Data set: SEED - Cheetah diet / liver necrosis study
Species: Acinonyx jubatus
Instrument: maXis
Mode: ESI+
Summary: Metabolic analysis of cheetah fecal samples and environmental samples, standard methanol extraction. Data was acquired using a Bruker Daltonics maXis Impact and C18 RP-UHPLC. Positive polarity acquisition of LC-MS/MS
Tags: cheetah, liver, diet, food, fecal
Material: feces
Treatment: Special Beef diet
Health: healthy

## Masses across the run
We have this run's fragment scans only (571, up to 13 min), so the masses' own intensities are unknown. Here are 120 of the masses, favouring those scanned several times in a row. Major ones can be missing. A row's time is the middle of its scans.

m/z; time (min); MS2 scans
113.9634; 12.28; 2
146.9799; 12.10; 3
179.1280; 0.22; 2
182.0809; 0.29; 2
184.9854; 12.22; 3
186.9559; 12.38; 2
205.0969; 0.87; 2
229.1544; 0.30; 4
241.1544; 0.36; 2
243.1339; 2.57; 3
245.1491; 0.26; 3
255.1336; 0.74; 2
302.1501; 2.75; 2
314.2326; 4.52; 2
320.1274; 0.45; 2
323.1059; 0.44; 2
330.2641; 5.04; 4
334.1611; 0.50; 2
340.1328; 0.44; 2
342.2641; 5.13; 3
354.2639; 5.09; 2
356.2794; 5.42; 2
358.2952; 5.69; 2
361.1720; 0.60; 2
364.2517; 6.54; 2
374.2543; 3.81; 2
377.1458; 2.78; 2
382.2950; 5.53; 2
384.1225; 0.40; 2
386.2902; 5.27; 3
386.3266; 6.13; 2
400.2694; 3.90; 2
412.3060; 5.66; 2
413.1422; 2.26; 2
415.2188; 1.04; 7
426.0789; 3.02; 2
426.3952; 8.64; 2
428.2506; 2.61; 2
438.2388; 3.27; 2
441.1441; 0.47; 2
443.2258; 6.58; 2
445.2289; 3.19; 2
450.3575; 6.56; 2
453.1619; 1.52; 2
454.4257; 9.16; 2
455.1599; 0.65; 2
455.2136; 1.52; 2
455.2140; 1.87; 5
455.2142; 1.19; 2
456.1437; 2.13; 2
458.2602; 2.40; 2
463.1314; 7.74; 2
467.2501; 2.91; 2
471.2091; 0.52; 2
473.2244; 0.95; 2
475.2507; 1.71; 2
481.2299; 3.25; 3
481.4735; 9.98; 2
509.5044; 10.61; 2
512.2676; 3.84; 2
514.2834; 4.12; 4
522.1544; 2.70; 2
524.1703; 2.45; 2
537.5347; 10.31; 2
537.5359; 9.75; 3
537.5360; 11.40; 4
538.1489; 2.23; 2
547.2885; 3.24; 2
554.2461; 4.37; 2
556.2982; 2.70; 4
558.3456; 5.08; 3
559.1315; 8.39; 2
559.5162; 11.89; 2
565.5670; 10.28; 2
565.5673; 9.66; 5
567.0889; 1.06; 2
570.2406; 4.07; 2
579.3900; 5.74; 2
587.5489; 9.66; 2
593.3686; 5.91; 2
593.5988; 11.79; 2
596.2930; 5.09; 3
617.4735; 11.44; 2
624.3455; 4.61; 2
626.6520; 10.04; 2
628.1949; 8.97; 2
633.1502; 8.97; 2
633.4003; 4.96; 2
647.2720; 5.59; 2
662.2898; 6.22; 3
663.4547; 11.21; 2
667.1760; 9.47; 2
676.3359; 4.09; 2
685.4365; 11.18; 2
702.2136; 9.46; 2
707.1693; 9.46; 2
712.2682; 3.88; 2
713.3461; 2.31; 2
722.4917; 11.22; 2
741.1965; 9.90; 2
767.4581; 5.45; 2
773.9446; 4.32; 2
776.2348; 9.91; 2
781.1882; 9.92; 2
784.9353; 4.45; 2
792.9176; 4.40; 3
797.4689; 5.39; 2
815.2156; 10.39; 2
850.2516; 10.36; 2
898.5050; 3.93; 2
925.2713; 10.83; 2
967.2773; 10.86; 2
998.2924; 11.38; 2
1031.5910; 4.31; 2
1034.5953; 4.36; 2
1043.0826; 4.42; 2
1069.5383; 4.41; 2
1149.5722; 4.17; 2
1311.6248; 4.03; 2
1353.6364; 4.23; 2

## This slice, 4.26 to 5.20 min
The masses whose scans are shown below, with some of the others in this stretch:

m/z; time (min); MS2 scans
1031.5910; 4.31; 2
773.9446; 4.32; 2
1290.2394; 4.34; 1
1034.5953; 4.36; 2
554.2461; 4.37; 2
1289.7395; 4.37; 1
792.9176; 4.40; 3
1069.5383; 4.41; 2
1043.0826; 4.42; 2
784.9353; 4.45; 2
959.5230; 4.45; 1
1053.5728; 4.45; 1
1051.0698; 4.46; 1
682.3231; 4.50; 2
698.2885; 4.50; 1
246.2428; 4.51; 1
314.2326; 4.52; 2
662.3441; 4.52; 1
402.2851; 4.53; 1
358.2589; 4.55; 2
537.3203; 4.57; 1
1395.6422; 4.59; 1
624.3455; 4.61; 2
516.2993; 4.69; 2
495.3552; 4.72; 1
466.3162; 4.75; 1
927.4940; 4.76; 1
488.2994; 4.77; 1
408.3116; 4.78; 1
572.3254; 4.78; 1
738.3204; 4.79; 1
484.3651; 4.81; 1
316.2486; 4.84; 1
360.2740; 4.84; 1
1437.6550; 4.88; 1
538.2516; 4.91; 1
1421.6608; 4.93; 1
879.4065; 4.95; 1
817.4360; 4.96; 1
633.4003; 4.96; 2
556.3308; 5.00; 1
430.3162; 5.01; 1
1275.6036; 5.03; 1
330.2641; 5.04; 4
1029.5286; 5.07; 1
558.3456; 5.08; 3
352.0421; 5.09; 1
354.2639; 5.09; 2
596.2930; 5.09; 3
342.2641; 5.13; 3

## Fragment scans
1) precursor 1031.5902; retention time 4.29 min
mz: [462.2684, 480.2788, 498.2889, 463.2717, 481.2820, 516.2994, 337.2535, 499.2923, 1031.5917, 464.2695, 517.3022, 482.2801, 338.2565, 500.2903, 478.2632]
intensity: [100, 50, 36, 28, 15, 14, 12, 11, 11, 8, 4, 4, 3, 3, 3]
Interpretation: The ion is C52H91N2O14S2+.
Annotated peaks:
- 1031.5917: C52H91N2O14S2+ precursor
- 462.2684: C22H40NO9+

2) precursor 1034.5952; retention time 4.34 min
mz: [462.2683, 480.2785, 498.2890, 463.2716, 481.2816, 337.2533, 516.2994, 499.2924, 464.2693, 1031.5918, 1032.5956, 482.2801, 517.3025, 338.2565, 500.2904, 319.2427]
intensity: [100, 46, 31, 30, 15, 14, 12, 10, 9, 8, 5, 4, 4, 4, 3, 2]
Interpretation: C46H92N5O16S2+; most likely C23H44N2O8S as [2M+NH4]+. No structure assigned. Another ion of the same compound would help confirm this.
Annotated peaks:
- 337.2533: C19H35N3S+•

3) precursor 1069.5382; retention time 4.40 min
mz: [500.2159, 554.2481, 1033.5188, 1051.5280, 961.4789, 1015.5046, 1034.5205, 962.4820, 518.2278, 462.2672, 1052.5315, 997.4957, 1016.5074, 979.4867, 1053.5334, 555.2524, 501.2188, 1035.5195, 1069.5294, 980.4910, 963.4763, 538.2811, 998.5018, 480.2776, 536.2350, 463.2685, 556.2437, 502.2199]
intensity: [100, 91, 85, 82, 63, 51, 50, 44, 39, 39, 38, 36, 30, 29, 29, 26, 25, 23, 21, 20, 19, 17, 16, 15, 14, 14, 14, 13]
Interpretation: Losses from the precursor: H2O to 1051.5280, 3 H2O to 1015.5046.

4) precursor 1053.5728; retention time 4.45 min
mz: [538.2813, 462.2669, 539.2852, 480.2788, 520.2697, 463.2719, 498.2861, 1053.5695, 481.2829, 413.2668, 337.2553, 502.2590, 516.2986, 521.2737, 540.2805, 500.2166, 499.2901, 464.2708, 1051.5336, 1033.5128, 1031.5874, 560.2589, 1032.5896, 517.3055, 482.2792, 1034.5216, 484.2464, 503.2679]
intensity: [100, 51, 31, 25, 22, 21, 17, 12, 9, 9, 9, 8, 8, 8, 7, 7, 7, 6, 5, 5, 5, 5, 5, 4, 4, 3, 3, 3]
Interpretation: The ion is C52H90N2NaO14S2+. Some main peaks are unassigned, so the spectrum may be mixed.

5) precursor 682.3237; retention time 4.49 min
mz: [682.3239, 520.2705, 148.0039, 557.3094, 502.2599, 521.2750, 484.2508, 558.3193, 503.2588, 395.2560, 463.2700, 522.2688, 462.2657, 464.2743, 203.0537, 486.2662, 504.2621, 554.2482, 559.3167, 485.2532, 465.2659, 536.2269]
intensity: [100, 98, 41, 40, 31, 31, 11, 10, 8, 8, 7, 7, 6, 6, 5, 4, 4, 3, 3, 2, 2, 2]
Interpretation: C32H53NNaO11S+; most likely C32H53NO11S as [M+Na]+. No structure assigned.
Chance of each structure for C32H53NO11S [M+Na]+:
- CC(CCC(=O)NCCS(=O)(=O)O)C1CCC2C3C(=O)CC4CC(OC5OC(CO)C(O)C(O)C5O)CCC4(C)C3CCC12C (in silico) 0.14
- CC(CCC(=O)NCCS(=O)(=O)O)C1CCC2C3C(OC4OC(CO)C(O)C(O)C4O)CC4CC(=O)CCC4(C)C3CCC12C (in silico) 0.04
- not listed 0.82
Annotated peaks:
- 682.3239: C32H53NNaO11S+ precursor
- 520.2705: C26H43NNaO6S+
- 502.2599: C26H41NNaO5S+
- 486.2662: C22H41NNaO9+
- 484.2508: C22H39NNaO9+
- 395.2560: C24H36NaO3+
- 148.0039: C2H7NNaO3S+

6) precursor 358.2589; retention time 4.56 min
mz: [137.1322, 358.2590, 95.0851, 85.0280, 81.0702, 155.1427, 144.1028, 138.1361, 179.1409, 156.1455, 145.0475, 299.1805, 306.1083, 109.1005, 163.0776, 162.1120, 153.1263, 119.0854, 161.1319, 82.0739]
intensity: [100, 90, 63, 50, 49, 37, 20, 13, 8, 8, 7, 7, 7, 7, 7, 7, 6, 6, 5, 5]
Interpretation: Fragments are those of a acylcarnitine. Mass fits CAR 12:1;O, C19H35NO5, as [M+H]+.
Annotated peaks:
- 358.2590: C19H36NO5+ precursor
- 162.1120: C7H16NO3+
- 161.1319: C12H17+
- 155.1427: C10H19O+
- 153.1263: C10H17O+
- 137.1322: C10H17+
- 119.0854: C9H11+
- 109.1005: C8H13+
- 95.0851: C7H11+
- 85.0280: C4H5O2+
- 81.0702: C6H9+

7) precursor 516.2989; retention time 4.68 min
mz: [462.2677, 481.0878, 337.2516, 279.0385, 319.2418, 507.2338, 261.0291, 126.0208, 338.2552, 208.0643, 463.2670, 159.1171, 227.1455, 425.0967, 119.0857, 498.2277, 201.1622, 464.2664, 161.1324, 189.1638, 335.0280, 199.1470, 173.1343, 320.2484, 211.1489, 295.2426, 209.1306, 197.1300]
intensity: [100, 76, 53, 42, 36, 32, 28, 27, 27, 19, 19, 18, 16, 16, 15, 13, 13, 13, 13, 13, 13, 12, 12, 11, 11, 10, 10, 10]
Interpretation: C26H46NO7S+; most likely C26H45NO7S as [M+H]+. No structure assigned.
Chance of each structure for C26H45NO7S [M+H]+:
- taurohyocholic acid, CC(CCC(=O)NCCS(=O)(=O)O)C1CCC2C3C(O)C(O)C4CC(O)CCC4(C)C3CCC12C 0.08
- CC(CCC(=O)NCCS(=O)(=O)O)C1CCC2C3(O)CCC4CC(O)CCC4(C)C3CC(O)C12C 0.06
- CC(CCC(=O)NCCS(=O)(=O)O)C1CCC2C3CC(O)C4CC(O)CCC4(C)C3CC(O)C12C 0.03
- not listed 0.83
Annotated peaks:
- 464.2664: C22H42NO7S+ (loss of C4H4)
- 462.2677: C26H40NO4S+ (loss of 3 H2O)
- 337.2516: C24H33O+
- 320.2484: C24H32+•
- 319.2418: C24H31+
- 261.0291: C9H11NO6S+•
- 227.1455: C13H23OS+
- 211.1489: C16H19+
- 208.0643: C7H14NO4S+
- 199.1470: C15H19+
- 189.1638: C14H21+
- 161.1324: C12H17+
- 159.1171: C12H15+
- 126.0208: C2H8NO3S+
- 119.0857: C9H11+

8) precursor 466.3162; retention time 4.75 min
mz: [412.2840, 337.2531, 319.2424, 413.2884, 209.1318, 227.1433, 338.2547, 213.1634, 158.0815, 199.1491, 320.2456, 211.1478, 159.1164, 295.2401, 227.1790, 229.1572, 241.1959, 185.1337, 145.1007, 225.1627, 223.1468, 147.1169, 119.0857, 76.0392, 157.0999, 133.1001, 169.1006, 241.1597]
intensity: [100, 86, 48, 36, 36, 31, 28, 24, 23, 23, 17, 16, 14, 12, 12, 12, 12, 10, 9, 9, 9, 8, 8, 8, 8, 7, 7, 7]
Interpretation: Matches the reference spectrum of glycocholic acid. Formula C26H43NO6, ion [M+H]+, structure CC(CCC(=O)NCC(=O)O)C1CCC2C3C(O)CC4CC(O)CCC4(C)C3CC(O)C12C.
Annotated peaks:
- 412.2840: C26H38NO3+ (loss of 3 H2O)
- 337.2531: C24H33O+
- 319.2424: C24H31+
- 227.1790: C17H23+
- 227.1433: C16H19O+
- 225.1627: C17H21+
- 213.1634: C16H21+
- 211.1478: C16H19+
- 209.1318: C16H17+
- 169.1006: C13H13+
- 159.1164: C12H15+
- 158.0815: C7H12NO3+
- 147.1169: C11H15+
- 145.1007: C11H13+
- 133.1001: C10H13+
- 119.0857: C9H11+

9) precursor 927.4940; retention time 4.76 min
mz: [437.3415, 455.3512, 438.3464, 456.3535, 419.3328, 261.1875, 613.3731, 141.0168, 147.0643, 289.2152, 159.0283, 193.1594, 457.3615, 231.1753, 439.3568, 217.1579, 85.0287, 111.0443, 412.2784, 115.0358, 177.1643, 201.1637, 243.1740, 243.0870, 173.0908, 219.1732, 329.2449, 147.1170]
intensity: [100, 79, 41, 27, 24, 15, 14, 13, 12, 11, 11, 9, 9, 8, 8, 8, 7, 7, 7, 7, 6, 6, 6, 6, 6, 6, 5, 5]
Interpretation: C47H75O18+; most likely C47H74O18 as [M+H]+. No structure assigned.
Annotated peaks:
- 613.3731: C36H53O8+
- 455.3512: C30H47O3+
- 439.3568: C30H47O2+
- 437.3415: C30H45O2+
- 289.2152: C19H29O2+
- 243.1740: C17H23O+
- 243.0870: C11H15O6+
- 219.1732: C15H23O+
- 217.1579: C15H21O+
- 201.1637: C15H21+
- 193.1594: C13H21O+
- 177.1643: C13H21+
- 159.0283: C6H7O5+
- 147.1170: C11H15+
- 147.0643: C6H11O4+
- 111.0443: C6H7O2+
- 85.0287: C4H5O2+

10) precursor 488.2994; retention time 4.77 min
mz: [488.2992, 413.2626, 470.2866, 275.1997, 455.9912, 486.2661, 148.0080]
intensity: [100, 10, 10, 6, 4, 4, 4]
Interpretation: Appears at about the same time as scan 8, and together they fit one molecule, C26H43NO6, as [M+H]+ there and [M+Na]+ here. So this ion is probably C26H43NNaO6+.

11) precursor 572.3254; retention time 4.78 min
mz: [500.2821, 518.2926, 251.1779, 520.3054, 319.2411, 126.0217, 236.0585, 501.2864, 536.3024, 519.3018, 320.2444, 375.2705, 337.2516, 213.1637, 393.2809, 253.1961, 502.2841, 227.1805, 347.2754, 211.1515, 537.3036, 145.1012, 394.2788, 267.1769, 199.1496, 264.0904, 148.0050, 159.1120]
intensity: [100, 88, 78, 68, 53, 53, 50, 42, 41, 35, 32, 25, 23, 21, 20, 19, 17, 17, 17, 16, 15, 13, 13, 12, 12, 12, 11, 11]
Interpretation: The ion is C29H50NO8S+.
Annotated peaks:
- 536.3024: C29H46NO6S+ (loss of 2 H2O)
- 519.3018: C29H45NO5S+•
- 518.2926: C29H44NO5S+ (loss of 3 H2O)
- 500.2821: C29H42NO4S+
- 394.2788: C19H40NO7+
- 393.2809: C24H41O2S+
- 375.2705: C24H39OS+
- 347.2754: C23H39S+
- 267.1769: C16H27OS+
- 264.0904: C10H18NO5S+
- 236.0585: C8H14NO5S+
- 213.1637: C16H21+
- 211.1515: C13H23S+
- 145.1012: C11H13+
- 126.0217: C2H8NO3S+

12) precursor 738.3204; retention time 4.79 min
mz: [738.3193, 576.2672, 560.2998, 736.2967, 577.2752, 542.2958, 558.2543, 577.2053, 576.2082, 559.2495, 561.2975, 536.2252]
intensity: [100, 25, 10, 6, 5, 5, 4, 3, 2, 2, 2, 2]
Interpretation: Losses from the precursor: C6H10O5 to 576.2672. Formula candidates: C42H48N3O7S+, score 0.10.

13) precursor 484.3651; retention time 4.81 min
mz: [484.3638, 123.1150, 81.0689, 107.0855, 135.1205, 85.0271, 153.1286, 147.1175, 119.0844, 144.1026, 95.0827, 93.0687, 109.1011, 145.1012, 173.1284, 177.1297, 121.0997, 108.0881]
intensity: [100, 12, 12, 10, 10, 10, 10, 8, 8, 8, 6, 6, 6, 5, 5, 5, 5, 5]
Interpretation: Level 3: CAR 20:2;O2 | C27H49NO6 | [M+H]+.
Annotated peaks:
- 484.3638: C27H50NO6+ precursor
- 147.1175: C11H15+
- 145.1012: C11H13+
- 144.1026: C7H14NO2+
- 119.0844: C9H11+
- 109.1011: C8H13+
- 107.0855: C8H11+
- 81.0689: C6H9+

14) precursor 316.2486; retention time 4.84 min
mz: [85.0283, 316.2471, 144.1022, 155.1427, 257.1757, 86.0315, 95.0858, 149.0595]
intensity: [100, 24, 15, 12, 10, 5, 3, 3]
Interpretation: Lipid CAR 10:0 (C17H33NO4, [M+H]+), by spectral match.
Annotated peaks:
- 316.2471: C17H34NO4+ precursor
- 155.1427: C10H19O+
- 144.1022: C7H14NO2+
- 95.0858: C7H11+
- 85.0283: C4H5O2+

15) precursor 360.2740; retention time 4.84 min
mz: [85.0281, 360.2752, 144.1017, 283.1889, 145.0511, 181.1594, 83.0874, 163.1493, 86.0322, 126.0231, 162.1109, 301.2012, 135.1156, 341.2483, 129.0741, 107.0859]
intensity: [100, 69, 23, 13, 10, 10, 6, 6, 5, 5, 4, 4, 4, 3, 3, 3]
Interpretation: [M+H]+ of CAR 12:0;O, C19H37NO5 (rule-based lipid annotation).
Annotated peaks:
- 360.2752: C19H38NO5+ precursor
- 181.1594: C12H21O+
- 144.1017: C7H14NO2+
- 85.0281: C4H5O2+

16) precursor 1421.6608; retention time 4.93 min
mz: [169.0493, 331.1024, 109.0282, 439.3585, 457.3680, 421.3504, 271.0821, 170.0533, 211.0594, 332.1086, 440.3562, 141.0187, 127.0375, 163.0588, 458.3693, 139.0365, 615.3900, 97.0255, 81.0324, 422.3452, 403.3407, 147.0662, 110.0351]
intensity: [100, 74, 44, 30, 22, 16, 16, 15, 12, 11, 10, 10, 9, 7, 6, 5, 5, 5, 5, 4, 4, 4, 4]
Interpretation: By mass alone: 169.0493 C8H9O4+, 109.0282 C6H5O2+.

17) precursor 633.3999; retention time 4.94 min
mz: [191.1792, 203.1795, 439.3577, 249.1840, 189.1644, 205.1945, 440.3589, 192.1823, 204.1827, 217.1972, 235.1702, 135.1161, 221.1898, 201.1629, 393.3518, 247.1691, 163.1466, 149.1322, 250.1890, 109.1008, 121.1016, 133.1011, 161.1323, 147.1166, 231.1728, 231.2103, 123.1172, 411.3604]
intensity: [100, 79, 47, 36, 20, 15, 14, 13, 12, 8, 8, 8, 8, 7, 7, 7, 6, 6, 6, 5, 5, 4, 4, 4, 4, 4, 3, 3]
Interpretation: [M+H]+ of C36H56O9; probably Calenduloside E, CC1(C)CCC2(C(=O)O)CCC3(C)C(=CCC4C5(C)CCC(OC6OC(C(=O)O)C(O)C(O)C6O)C(C)(C)C5CCC43C)C2C1 or a near isomer.
Annotated peaks:
- 439.3577: C30H47O2+
- 393.3518: C29H45+
- 249.1840: C16H25O2+
- 247.1691: C16H23O2+
- 221.1898: C15H25O+
- 205.1945: C15H25+
- 203.1795: C15H23+
- 201.1629: C15H21+
- 191.1792: C14H23+
- 189.1644: C14H21+
- 149.1322: C11H17+
- 135.1161: C10H15+
- 133.1011: C10H13+
- 121.1016: C9H13+
- 109.1008: C8H13+

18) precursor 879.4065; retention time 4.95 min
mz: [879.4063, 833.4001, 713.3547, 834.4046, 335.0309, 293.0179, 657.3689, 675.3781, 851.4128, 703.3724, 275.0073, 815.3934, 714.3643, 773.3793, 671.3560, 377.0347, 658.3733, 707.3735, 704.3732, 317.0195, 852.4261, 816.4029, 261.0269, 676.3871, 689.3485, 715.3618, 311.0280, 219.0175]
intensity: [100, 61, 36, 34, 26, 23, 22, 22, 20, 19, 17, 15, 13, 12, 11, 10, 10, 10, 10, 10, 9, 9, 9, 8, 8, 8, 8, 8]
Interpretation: Losses from the precursor: CH2O2 to 833.4001, C6H8O6 to 703.3724.

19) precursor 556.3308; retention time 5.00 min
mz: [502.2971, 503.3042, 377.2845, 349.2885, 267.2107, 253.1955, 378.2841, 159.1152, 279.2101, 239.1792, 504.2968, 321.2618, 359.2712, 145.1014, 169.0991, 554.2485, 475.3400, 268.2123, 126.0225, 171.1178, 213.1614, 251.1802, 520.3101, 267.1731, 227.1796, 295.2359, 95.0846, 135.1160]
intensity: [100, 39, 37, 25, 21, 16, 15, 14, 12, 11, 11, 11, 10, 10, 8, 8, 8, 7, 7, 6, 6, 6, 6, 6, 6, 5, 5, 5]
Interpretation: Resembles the [M+H]+ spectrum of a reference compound (CC(CC(=O)NCCS(=O)(=O)O)C1CCC2C3C(O)CC4CC(O)CCC4(C)C3CC(O)C12C, m/z 502.2833); the precursor differs by +C4H6. Formula C29H49NO7S, [M+H]+. The formula is firmer than the structure.
Annotated peaks:
- 520.3101: C29H46NO5S+ (loss of 2 H2O)
- 504.2968: C25H46NO7S+ (loss of C4H4)
- 503.3042: C26H47O7S+ (loss of C3H3N)
- 502.2971: C29H44NO4S+ (loss of 3 H2O)
- 378.2841: C19H40NO6+
- 377.2845: C27H37O+
- 349.2885: C26H37+
- 279.2101: C21H27+
- 267.2107: C20H27+
- 267.1731: C19H23O+
- 253.1955: C19H25+
- 239.1792: C18H23+
- 227.1796: C17H23+
- 145.1014: C11H13+
- 126.0225: C2H8NO3S+

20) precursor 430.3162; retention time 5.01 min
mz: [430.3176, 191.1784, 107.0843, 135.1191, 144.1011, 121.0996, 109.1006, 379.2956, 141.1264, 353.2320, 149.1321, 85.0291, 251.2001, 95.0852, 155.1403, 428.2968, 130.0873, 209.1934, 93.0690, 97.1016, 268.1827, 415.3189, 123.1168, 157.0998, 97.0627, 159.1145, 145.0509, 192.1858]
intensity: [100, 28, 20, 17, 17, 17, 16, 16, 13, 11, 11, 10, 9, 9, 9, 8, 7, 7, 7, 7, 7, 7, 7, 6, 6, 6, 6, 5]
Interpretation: The ion is C23H44NO6+.

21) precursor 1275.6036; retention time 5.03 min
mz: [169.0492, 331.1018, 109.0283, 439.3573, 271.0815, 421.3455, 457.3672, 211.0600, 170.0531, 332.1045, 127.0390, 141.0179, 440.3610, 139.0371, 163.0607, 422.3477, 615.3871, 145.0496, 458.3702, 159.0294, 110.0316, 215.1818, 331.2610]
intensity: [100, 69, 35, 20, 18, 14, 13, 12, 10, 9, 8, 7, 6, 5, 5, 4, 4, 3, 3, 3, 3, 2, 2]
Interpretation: [M+H]+ of C61H94O28; probably Soyasaponin Af, CC(=O)OCC1OC(OC2C(O)COC(OC3C(O)C(C)(C)CC4C5=CCC6C7(C)CCC(OC8OC(C(=O)O)C(O)C(O)C8OC8OC(CO)C(O)C(O)C8O)C(C)(CO)C7CCC6(C)C5(C)CCC43C)C2O)C(OC(C)=O)C(OC(C)=O)C1OC(C)=O or a near isomer.
Annotated peaks:
- 457.3672: C30H49O3+
- 439.3573: C30H47O2+
- 421.3455: C30H45O+
- 331.1018: C14H19O9+
- 271.0815: C12H15O7+
- 211.0600: C10H11O5+
- 169.0492: C8H9O4+
- 163.0607: C6H11O5+
- 141.0179: C6H5O4+
- 127.0390: C6H7O3+
- 109.0283: C6H5O2+

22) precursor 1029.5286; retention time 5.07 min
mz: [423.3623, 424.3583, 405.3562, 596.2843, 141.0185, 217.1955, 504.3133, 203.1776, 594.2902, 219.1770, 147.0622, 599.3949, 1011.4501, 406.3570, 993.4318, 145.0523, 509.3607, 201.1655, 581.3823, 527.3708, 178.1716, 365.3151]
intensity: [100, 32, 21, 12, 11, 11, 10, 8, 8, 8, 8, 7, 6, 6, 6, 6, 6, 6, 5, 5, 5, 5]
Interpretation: [M+H]+ of C51H80O21; probably Pisumsaponin I, CC1OC(OC2C(OC3C(OC4CCC5(C)C(CCC6(C)C5CC=C5C7CC(C)(C)CC(OC(=O)CC(=O)O)C7(C)CCC56C)C4(C)CO)OC(C(=O)O)C(O)C3O)OC(CO)C(O)C2O)C(O)C(O)C1O or a near isomer.
Annotated peaks:
- 599.3949: C36H55O7+
- 581.3823: C36H53O6+
- 509.3607: C33H49O4+
- 423.3623: C30H47O+
- 405.3562: C23H49O5+
- 217.1955: C16H25+
- 141.0185: C6H5O4+

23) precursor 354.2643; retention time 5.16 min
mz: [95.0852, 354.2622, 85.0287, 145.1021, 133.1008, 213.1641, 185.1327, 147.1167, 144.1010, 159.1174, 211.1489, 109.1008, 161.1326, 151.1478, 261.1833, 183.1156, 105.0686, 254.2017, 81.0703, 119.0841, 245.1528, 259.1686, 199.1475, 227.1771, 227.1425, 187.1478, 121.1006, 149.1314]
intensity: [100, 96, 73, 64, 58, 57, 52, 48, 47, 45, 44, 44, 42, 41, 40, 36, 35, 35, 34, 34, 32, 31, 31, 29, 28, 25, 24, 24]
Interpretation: Best ion formula, uncertain: C20H36NO4+.
Annotated peaks:
- 354.2622: C20H36NO4+ precursor
- 259.1686: C17H23O2+
- 254.2017: C19H26+•
- 187.1478: C14H19+
- 185.1327: C14H17+
- 161.1326: C12H17+
- 159.1174: C12H15+
- 151.1478: C11H19+
- 149.1314: C11H17+
- 147.1167: C11H15+
- 144.1010: C7H14NO2+
- 133.1008: C10H13+
- 121.1006: C9H13+
- 109.1008: C8H13+
- 95.0852: C7H11+
- 85.0287: C4H5O2+
- 81.0703: C6H9+

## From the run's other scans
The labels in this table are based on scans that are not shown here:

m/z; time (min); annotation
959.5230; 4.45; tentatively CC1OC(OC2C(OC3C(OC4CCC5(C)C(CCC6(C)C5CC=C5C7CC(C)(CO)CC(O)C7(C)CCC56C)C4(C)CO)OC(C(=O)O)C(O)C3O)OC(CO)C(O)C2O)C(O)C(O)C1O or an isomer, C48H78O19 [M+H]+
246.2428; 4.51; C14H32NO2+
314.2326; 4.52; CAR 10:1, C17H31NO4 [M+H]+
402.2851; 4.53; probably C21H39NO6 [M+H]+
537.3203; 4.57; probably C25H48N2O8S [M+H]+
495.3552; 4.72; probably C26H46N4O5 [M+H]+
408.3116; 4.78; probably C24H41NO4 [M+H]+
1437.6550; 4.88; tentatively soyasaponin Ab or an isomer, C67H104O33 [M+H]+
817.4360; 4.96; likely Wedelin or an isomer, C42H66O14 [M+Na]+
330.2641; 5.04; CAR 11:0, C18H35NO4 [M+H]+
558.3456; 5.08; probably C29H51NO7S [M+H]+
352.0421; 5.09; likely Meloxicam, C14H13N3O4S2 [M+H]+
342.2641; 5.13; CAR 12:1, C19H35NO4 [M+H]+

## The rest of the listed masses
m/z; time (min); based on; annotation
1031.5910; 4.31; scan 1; C52H91N2O14S2+
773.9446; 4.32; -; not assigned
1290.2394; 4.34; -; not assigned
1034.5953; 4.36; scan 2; probably C23H44N2O8S [2M+NH4]+
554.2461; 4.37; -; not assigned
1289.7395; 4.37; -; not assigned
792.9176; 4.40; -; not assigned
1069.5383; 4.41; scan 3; not assigned
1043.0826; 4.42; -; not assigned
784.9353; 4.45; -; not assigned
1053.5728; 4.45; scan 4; probably C52H90N2NaO14S2+ (the spectrum may be mixed)
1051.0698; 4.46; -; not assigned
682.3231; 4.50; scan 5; probably C32H53NO11S [M+Na]+
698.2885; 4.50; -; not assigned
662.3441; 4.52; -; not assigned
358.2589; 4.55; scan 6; CAR 12:1;O, C19H35NO5 [M+H]+
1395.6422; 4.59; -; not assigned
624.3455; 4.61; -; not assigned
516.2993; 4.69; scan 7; probably C26H45NO7S [M+H]+
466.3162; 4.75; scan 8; putatively glycocholic acid, C26H43NO6 [M+H]+
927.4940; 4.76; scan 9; probably C47H74O18 [M+H]+
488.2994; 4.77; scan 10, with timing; probably [M+Na]+ of the molecule that gives 466.3162 (putatively glycocholic acid)
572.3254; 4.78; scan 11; C29H50NO8S+
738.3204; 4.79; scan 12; not assigned
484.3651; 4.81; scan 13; CAR 20:2;O2, C27H49NO6 [M+H]+
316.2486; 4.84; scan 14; putatively CAR 10:0, C17H33NO4 [M+H]+
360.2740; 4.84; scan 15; CAR 12:0;O, C19H37NO5 [M+H]+
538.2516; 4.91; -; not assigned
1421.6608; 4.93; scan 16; not assigned
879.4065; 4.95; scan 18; not assigned
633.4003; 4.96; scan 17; likely Calenduloside E or an isomer, C36H56O9 [M+H]+
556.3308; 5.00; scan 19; probably C29H49NO7S [M+H]+
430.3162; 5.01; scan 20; probably C23H44NO6+
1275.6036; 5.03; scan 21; likely Soyasaponin Af or an isomer, C61H94O28 [M+H]+
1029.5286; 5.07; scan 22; likely Pisumsaponin I or an isomer, C51H80O21 [M+H]+
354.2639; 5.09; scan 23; tentatively C20H36NO4+
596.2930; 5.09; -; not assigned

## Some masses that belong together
- At 4.75 min, 2 masses probably come from one molecule, putatively glycocholic acid (C26H43NO6): 466.3162 [M+H]+ and 488.2994 [M+Na]+.